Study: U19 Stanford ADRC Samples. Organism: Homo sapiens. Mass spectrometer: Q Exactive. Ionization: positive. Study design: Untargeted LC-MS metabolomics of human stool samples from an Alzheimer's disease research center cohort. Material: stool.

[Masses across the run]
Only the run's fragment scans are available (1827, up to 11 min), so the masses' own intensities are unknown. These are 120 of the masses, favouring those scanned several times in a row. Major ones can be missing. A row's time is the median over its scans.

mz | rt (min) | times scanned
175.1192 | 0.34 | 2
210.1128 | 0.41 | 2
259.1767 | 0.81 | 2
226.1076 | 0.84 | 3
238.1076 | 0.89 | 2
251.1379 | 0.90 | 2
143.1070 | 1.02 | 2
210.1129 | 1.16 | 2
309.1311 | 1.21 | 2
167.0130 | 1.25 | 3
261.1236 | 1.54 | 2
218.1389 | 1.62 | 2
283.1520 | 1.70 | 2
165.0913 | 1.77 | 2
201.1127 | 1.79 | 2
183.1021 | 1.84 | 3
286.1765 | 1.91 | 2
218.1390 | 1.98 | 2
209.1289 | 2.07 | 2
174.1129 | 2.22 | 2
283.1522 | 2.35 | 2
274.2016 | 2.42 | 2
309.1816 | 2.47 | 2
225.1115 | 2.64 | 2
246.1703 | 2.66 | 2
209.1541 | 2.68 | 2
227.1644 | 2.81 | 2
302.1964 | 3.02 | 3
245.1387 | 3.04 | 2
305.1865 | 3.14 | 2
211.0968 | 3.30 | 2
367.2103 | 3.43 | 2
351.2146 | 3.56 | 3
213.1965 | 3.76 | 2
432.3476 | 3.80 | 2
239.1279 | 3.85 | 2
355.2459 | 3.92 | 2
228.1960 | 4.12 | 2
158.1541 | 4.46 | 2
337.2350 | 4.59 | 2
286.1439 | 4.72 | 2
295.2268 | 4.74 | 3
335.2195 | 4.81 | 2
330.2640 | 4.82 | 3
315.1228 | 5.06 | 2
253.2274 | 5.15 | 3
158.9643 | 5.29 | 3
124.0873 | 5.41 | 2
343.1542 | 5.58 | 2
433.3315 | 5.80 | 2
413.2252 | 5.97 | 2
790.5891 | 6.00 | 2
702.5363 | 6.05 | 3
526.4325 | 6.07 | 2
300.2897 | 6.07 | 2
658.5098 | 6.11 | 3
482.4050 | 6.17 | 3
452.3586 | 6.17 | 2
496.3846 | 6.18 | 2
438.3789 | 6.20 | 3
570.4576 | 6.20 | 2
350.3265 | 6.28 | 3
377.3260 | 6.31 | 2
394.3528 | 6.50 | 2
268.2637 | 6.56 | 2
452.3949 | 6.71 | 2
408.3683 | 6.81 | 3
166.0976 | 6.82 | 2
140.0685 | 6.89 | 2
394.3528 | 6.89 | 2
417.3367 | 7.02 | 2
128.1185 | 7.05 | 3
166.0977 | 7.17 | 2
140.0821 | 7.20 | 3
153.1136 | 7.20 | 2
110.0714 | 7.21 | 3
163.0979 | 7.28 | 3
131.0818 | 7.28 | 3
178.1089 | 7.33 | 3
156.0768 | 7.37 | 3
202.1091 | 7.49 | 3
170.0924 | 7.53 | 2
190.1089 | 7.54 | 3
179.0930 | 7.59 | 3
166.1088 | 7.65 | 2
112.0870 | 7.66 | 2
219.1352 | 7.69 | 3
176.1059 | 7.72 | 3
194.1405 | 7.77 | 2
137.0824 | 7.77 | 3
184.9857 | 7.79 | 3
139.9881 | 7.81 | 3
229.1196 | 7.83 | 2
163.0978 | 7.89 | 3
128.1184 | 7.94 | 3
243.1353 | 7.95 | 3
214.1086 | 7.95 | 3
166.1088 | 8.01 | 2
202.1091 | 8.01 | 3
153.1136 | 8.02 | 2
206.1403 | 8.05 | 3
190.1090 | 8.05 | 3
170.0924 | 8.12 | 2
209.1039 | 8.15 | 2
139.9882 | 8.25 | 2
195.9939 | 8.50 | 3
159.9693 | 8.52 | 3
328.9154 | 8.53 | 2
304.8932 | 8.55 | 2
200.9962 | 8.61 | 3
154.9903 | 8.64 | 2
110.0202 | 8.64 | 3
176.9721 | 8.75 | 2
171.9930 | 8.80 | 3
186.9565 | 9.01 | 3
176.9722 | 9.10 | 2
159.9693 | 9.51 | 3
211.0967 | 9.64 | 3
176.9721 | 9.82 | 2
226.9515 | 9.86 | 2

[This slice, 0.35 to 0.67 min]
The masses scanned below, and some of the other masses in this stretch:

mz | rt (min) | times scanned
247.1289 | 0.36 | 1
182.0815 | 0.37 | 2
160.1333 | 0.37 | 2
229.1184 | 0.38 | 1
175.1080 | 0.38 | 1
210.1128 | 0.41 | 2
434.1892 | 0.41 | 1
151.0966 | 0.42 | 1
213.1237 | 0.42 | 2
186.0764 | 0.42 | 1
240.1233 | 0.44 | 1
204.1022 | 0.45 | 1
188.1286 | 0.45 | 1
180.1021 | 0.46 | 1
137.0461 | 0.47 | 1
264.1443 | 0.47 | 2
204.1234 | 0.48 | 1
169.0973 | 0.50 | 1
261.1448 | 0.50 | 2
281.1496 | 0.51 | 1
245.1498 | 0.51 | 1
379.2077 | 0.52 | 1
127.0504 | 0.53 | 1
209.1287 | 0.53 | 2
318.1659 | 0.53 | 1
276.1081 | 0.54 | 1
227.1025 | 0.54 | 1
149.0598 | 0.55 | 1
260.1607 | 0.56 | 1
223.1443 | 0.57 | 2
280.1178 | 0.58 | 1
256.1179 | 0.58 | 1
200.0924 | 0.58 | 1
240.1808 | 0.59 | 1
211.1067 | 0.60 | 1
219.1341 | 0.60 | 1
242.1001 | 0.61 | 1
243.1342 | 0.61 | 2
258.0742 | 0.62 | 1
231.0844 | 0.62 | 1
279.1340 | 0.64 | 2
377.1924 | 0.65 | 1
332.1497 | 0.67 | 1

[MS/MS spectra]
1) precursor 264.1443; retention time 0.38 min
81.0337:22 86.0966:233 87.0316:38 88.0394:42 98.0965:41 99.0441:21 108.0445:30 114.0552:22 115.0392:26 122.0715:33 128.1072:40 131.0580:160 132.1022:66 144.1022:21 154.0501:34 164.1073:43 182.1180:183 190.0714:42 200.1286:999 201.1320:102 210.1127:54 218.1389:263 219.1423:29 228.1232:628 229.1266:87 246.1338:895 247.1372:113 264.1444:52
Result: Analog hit: a known compound | CC(C)CC(NC(C=O)C(O)C(O)C(O)CO)C(=O)O | [M+H]+ | delta -30.0106 | -CH2O. Formula C11H21NO6, [M+H]+. The link is tentative.

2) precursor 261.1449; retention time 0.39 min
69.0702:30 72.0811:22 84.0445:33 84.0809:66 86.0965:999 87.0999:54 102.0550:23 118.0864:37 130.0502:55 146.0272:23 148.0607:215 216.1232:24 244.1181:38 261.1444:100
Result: [M+H]+ of Leu-Glu (C11H20N2O5); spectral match. CC(C)CC(N)C(=O)NC(CCC(=O)O)C(=O)O Regioisomers cannot be ruled out by MS2. Class: Organic acids and derivatives / Carboxylic acids and derivatives.

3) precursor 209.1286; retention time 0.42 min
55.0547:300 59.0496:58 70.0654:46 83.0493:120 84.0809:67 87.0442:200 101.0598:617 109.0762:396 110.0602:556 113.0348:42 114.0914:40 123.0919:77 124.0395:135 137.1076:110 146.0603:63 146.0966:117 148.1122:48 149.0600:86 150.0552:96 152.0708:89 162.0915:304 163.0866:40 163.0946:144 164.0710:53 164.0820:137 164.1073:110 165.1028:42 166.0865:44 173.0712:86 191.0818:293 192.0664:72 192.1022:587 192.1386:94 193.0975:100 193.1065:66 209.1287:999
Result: Best ion formula, uncertain: C11H17N2O2+. Estimated probability 0.81.

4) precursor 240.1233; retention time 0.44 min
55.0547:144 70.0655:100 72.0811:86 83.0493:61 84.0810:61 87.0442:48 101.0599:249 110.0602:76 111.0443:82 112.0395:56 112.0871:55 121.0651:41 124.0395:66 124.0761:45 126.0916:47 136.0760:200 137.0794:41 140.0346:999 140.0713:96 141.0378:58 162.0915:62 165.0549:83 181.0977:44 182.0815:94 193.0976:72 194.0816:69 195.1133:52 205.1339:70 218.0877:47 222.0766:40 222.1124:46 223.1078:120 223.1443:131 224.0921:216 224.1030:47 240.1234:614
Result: Ion C12H18NO4+, likely [M+H]+ of C12H17NO4; structure open. Estimated probability 0.74.

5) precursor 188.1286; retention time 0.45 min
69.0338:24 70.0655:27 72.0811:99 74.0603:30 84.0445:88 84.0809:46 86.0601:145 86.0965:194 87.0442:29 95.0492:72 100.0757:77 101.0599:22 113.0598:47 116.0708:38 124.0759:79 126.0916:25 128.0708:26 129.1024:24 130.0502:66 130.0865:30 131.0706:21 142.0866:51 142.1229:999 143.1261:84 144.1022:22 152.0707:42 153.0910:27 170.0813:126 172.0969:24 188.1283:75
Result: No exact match. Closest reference: a known compound, CCC=CC(=O)NC(C(=O)O)C(C)C ([M+H]+ 200.1281), shifted by -12.0000 (-C). Ion C9H18NO3+, neutral C9H17NO3. The formula is firmer than the structure.

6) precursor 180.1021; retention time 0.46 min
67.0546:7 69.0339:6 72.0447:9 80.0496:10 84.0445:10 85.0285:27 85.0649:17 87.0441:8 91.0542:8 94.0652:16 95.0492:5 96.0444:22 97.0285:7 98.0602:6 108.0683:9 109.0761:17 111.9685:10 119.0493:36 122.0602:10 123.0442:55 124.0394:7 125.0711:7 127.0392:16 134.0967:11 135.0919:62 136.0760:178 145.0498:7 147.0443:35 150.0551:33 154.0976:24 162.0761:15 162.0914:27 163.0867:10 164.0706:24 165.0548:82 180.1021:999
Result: The ion is C10H14NO2+. Estimated probability 0.98.

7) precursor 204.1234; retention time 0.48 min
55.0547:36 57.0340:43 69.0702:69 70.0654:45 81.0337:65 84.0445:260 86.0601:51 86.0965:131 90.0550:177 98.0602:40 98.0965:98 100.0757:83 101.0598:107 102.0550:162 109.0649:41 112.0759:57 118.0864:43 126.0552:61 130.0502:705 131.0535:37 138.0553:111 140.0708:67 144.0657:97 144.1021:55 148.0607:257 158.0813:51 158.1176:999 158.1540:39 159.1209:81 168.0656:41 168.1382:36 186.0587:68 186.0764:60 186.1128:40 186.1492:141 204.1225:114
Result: The ion is C9H18NO4+. Estimated probability 1.00. Likely class: Carboxylic acids and derivatives.

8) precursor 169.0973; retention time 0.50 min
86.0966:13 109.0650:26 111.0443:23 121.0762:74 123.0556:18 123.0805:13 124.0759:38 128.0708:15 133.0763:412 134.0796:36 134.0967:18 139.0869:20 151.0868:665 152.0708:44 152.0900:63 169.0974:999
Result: The ion is C8H13N2O2+. Estimated probability 1.00.

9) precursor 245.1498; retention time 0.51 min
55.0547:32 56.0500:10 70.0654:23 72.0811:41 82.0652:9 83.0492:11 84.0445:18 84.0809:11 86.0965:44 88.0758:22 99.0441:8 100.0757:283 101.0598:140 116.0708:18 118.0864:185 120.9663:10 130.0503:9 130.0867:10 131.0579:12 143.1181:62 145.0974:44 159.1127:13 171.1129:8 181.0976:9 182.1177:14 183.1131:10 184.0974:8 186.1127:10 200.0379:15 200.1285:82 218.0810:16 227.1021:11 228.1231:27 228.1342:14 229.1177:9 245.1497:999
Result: The ion is C11H21N2O4+. Estimated probability 0.98.

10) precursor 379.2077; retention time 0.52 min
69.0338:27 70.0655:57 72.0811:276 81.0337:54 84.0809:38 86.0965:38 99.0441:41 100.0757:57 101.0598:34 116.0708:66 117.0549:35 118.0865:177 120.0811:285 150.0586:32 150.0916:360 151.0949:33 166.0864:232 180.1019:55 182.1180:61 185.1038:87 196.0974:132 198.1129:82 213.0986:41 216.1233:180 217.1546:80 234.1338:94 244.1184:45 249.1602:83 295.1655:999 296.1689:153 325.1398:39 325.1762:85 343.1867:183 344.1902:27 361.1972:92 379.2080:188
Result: Ion C16H31N2O8+, likely [M+H]+ of C16H30N2O8; structure open. Estimated probability 0.96. Likely class: Carboxylic acids and derivatives.
Candidates for C16H30N2O8 [M+H]+, with the chance of each:
- CC(C)C(NC(=O)C(NCC(=O)C(O)C(O)C(O)CO)C(C)C)C(=O)O (in silico) (0.12)
- CC(C)C(NC(=O)C(NCC1(O)OC(CO)C(O)C1O)C(C)C)C(=O)O (in silico) (0.04)
- other (0.84)

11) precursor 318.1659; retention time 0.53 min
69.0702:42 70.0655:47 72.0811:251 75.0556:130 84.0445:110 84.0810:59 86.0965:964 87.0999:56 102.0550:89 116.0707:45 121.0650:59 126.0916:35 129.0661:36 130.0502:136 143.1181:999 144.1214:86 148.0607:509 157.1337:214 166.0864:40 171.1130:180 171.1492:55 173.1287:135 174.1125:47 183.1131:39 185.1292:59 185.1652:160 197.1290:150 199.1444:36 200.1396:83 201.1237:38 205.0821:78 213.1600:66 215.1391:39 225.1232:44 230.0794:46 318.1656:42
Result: Ion C13H24N3O6+, likely [M+H]+ of C13H23N3O6; structure open. Estimated probability 0.99. Likely class: Polypeptides.

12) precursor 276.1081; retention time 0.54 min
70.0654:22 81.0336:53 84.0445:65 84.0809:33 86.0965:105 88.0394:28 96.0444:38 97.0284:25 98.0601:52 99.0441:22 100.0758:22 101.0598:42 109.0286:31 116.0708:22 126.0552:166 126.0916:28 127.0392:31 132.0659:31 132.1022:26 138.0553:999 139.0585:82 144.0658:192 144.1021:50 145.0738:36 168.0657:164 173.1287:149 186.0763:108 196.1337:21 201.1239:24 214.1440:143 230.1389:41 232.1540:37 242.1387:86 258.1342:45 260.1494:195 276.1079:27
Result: The ion is C11H18NO7+. Estimated probability 1.00.
Candidates, with the chance of each:
- N-Acetylmuramic Acid, CC(=O)NC1C(O)OC(CO)C(O)C1OC(C)C(=O)O as [M+H-H2O]+ (0.28)
- CC(O)=NC1C2OCC(O2)C(O)C1OC(C)C(=O)O as [M+H]+ (0.25)
- C=CC(=O)N(C(C)=O)C1C(O)OC(CO)C(O)C1O as [M+H]+ (0.23)
- other (0.24)

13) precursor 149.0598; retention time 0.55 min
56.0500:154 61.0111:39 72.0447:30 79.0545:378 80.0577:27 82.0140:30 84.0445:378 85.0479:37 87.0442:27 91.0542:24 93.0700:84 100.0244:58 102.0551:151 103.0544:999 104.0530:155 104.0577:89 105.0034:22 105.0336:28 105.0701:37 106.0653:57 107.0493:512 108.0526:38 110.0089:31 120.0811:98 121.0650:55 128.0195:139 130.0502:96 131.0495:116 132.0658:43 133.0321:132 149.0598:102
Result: Ion C9H9O2+, likely [M+H]+ of C9H8O2; structure open. Estimated probability 0.99.

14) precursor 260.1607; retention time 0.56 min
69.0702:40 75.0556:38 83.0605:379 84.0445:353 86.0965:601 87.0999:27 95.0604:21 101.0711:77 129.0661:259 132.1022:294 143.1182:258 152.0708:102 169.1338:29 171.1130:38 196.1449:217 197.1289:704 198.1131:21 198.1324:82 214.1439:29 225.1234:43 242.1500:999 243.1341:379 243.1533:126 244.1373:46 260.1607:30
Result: Ion C11H22N3O4+, likely [M+H]+ of C11H21N3O4; structure open. Estimated probability 1.00. Likely class: Carboxylic acids and derivatives.
Candidates for C11H21N3O4 [M+H]+, with the chance of each:
- Gln-Ile, CCC(C)C(NC(=O)C(N)CCC(N)=O)C(=O)O (0.10)
- Gln-Leu, CC(C)CC(NC(=O)C(N)CCC(N)=O)C(=O)O (0.06)
- other (0.84)

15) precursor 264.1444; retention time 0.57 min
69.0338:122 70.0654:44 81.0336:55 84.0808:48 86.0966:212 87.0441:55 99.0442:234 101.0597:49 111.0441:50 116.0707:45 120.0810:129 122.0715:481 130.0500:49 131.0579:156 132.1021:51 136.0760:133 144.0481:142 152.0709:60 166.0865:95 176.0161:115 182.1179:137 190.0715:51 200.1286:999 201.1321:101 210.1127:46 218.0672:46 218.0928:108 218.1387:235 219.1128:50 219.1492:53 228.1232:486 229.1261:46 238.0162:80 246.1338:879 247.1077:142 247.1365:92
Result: Ion C11H22NO6+, likely [M+H]+ of C11H21NO6; structure open. Estimated probability 0.95. Likely class: Carboxylic acids and derivatives.
Candidates for C11H21NO6 [M+H]+, with the chance of each:
- CC(C)CC(NCC(=O)C(O)C(O)CO)C(=O)O (0.19)
- CC(C)CC(NCC1(O)OCC(O)C1O)C(=O)O (in silico) (0.06)
- other (0.75)

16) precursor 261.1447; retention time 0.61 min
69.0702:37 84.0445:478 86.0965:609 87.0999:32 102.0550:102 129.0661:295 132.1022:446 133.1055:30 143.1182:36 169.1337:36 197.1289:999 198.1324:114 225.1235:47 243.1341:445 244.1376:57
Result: Ion C11H21N2O5+, likely [M+H]+ of C11H20N2O5; structure open. Estimated probability 0.99. Likely class: Carboxylic acids and derivatives.
Candidates for C11H20N2O5 [M+H]+, with the chance of each:
- glutamylisoleucine, CCC(C)C(NC(=O)C(N)CCC(=O)O)C(=O)O (0.43)
- Glu-Leu, CC(C)CC(NC(=O)C(N)CCC(=O)O)C(=O)O (0.03)
- gamma-Glu-Ile, CCC(C)C(NC(=O)CCC(N)C(=O)O)C(=O)O (0.03)
- other (0.51)

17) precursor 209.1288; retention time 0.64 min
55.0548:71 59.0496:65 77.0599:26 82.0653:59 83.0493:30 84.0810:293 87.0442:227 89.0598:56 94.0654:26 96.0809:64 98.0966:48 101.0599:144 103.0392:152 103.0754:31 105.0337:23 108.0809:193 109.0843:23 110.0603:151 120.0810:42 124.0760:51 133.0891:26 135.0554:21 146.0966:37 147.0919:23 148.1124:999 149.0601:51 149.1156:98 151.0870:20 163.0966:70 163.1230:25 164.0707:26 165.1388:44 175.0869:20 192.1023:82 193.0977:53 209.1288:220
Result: Best ion formula, uncertain: C11H17N2O2+. Estimated probability 0.81.

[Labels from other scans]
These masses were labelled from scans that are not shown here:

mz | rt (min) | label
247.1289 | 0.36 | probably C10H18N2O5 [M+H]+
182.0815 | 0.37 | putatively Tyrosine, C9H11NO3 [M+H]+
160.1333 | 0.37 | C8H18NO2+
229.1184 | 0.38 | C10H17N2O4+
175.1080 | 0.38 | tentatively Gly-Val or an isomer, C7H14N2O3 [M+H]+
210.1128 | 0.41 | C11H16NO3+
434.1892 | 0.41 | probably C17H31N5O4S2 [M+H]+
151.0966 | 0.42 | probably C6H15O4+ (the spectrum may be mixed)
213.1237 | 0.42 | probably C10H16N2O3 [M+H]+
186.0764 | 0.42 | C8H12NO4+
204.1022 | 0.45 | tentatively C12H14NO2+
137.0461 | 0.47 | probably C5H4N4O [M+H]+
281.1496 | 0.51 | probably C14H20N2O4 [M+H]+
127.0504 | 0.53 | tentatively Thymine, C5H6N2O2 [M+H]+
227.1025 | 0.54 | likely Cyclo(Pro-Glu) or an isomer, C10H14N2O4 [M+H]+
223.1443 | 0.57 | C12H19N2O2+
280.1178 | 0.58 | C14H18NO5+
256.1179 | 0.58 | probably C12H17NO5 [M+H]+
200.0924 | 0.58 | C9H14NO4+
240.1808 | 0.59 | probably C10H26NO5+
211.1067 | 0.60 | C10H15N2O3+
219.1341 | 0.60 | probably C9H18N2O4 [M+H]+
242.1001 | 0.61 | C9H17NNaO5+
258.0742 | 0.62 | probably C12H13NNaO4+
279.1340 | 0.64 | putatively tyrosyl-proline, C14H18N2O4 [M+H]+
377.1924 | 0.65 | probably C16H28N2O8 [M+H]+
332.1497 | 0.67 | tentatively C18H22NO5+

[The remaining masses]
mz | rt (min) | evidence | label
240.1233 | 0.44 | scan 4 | probably C12H17NO4 [M+H]+
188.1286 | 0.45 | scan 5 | probably C9H17NO3 [M+H]+
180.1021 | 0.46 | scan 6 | C10H14NO2+
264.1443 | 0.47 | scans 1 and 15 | probably C11H21NO6 [M+H]+
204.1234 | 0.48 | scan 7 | C9H18NO4+
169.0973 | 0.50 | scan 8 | C8H13N2O2+
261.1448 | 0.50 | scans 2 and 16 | putatively Leu-Glu or an isomer, C11H20N2O5 [M+H]+
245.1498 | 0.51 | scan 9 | C11H21N2O4+
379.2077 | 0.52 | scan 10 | probably C16H30N2O8 [M+H]+
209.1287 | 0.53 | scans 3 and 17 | tentatively C11H17N2O2+
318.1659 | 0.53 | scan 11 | probably C13H23N3O6 [M+H]+
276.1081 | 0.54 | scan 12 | C11H18NO7+
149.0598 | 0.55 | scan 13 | probably C9H8O2 [M+H]+
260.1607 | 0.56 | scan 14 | probably C11H21N3O4 [M+H]+
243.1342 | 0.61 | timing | probably [M+H-NH3]+ of the molecule that gives 260.1607 (C11H21N3O4)
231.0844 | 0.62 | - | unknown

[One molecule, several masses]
- At 0.56 min, 2 masses probably come from one molecule, C11H21N3O4: 260.1607 [M+H]+ and 243.1342 [M+H-NH3]+.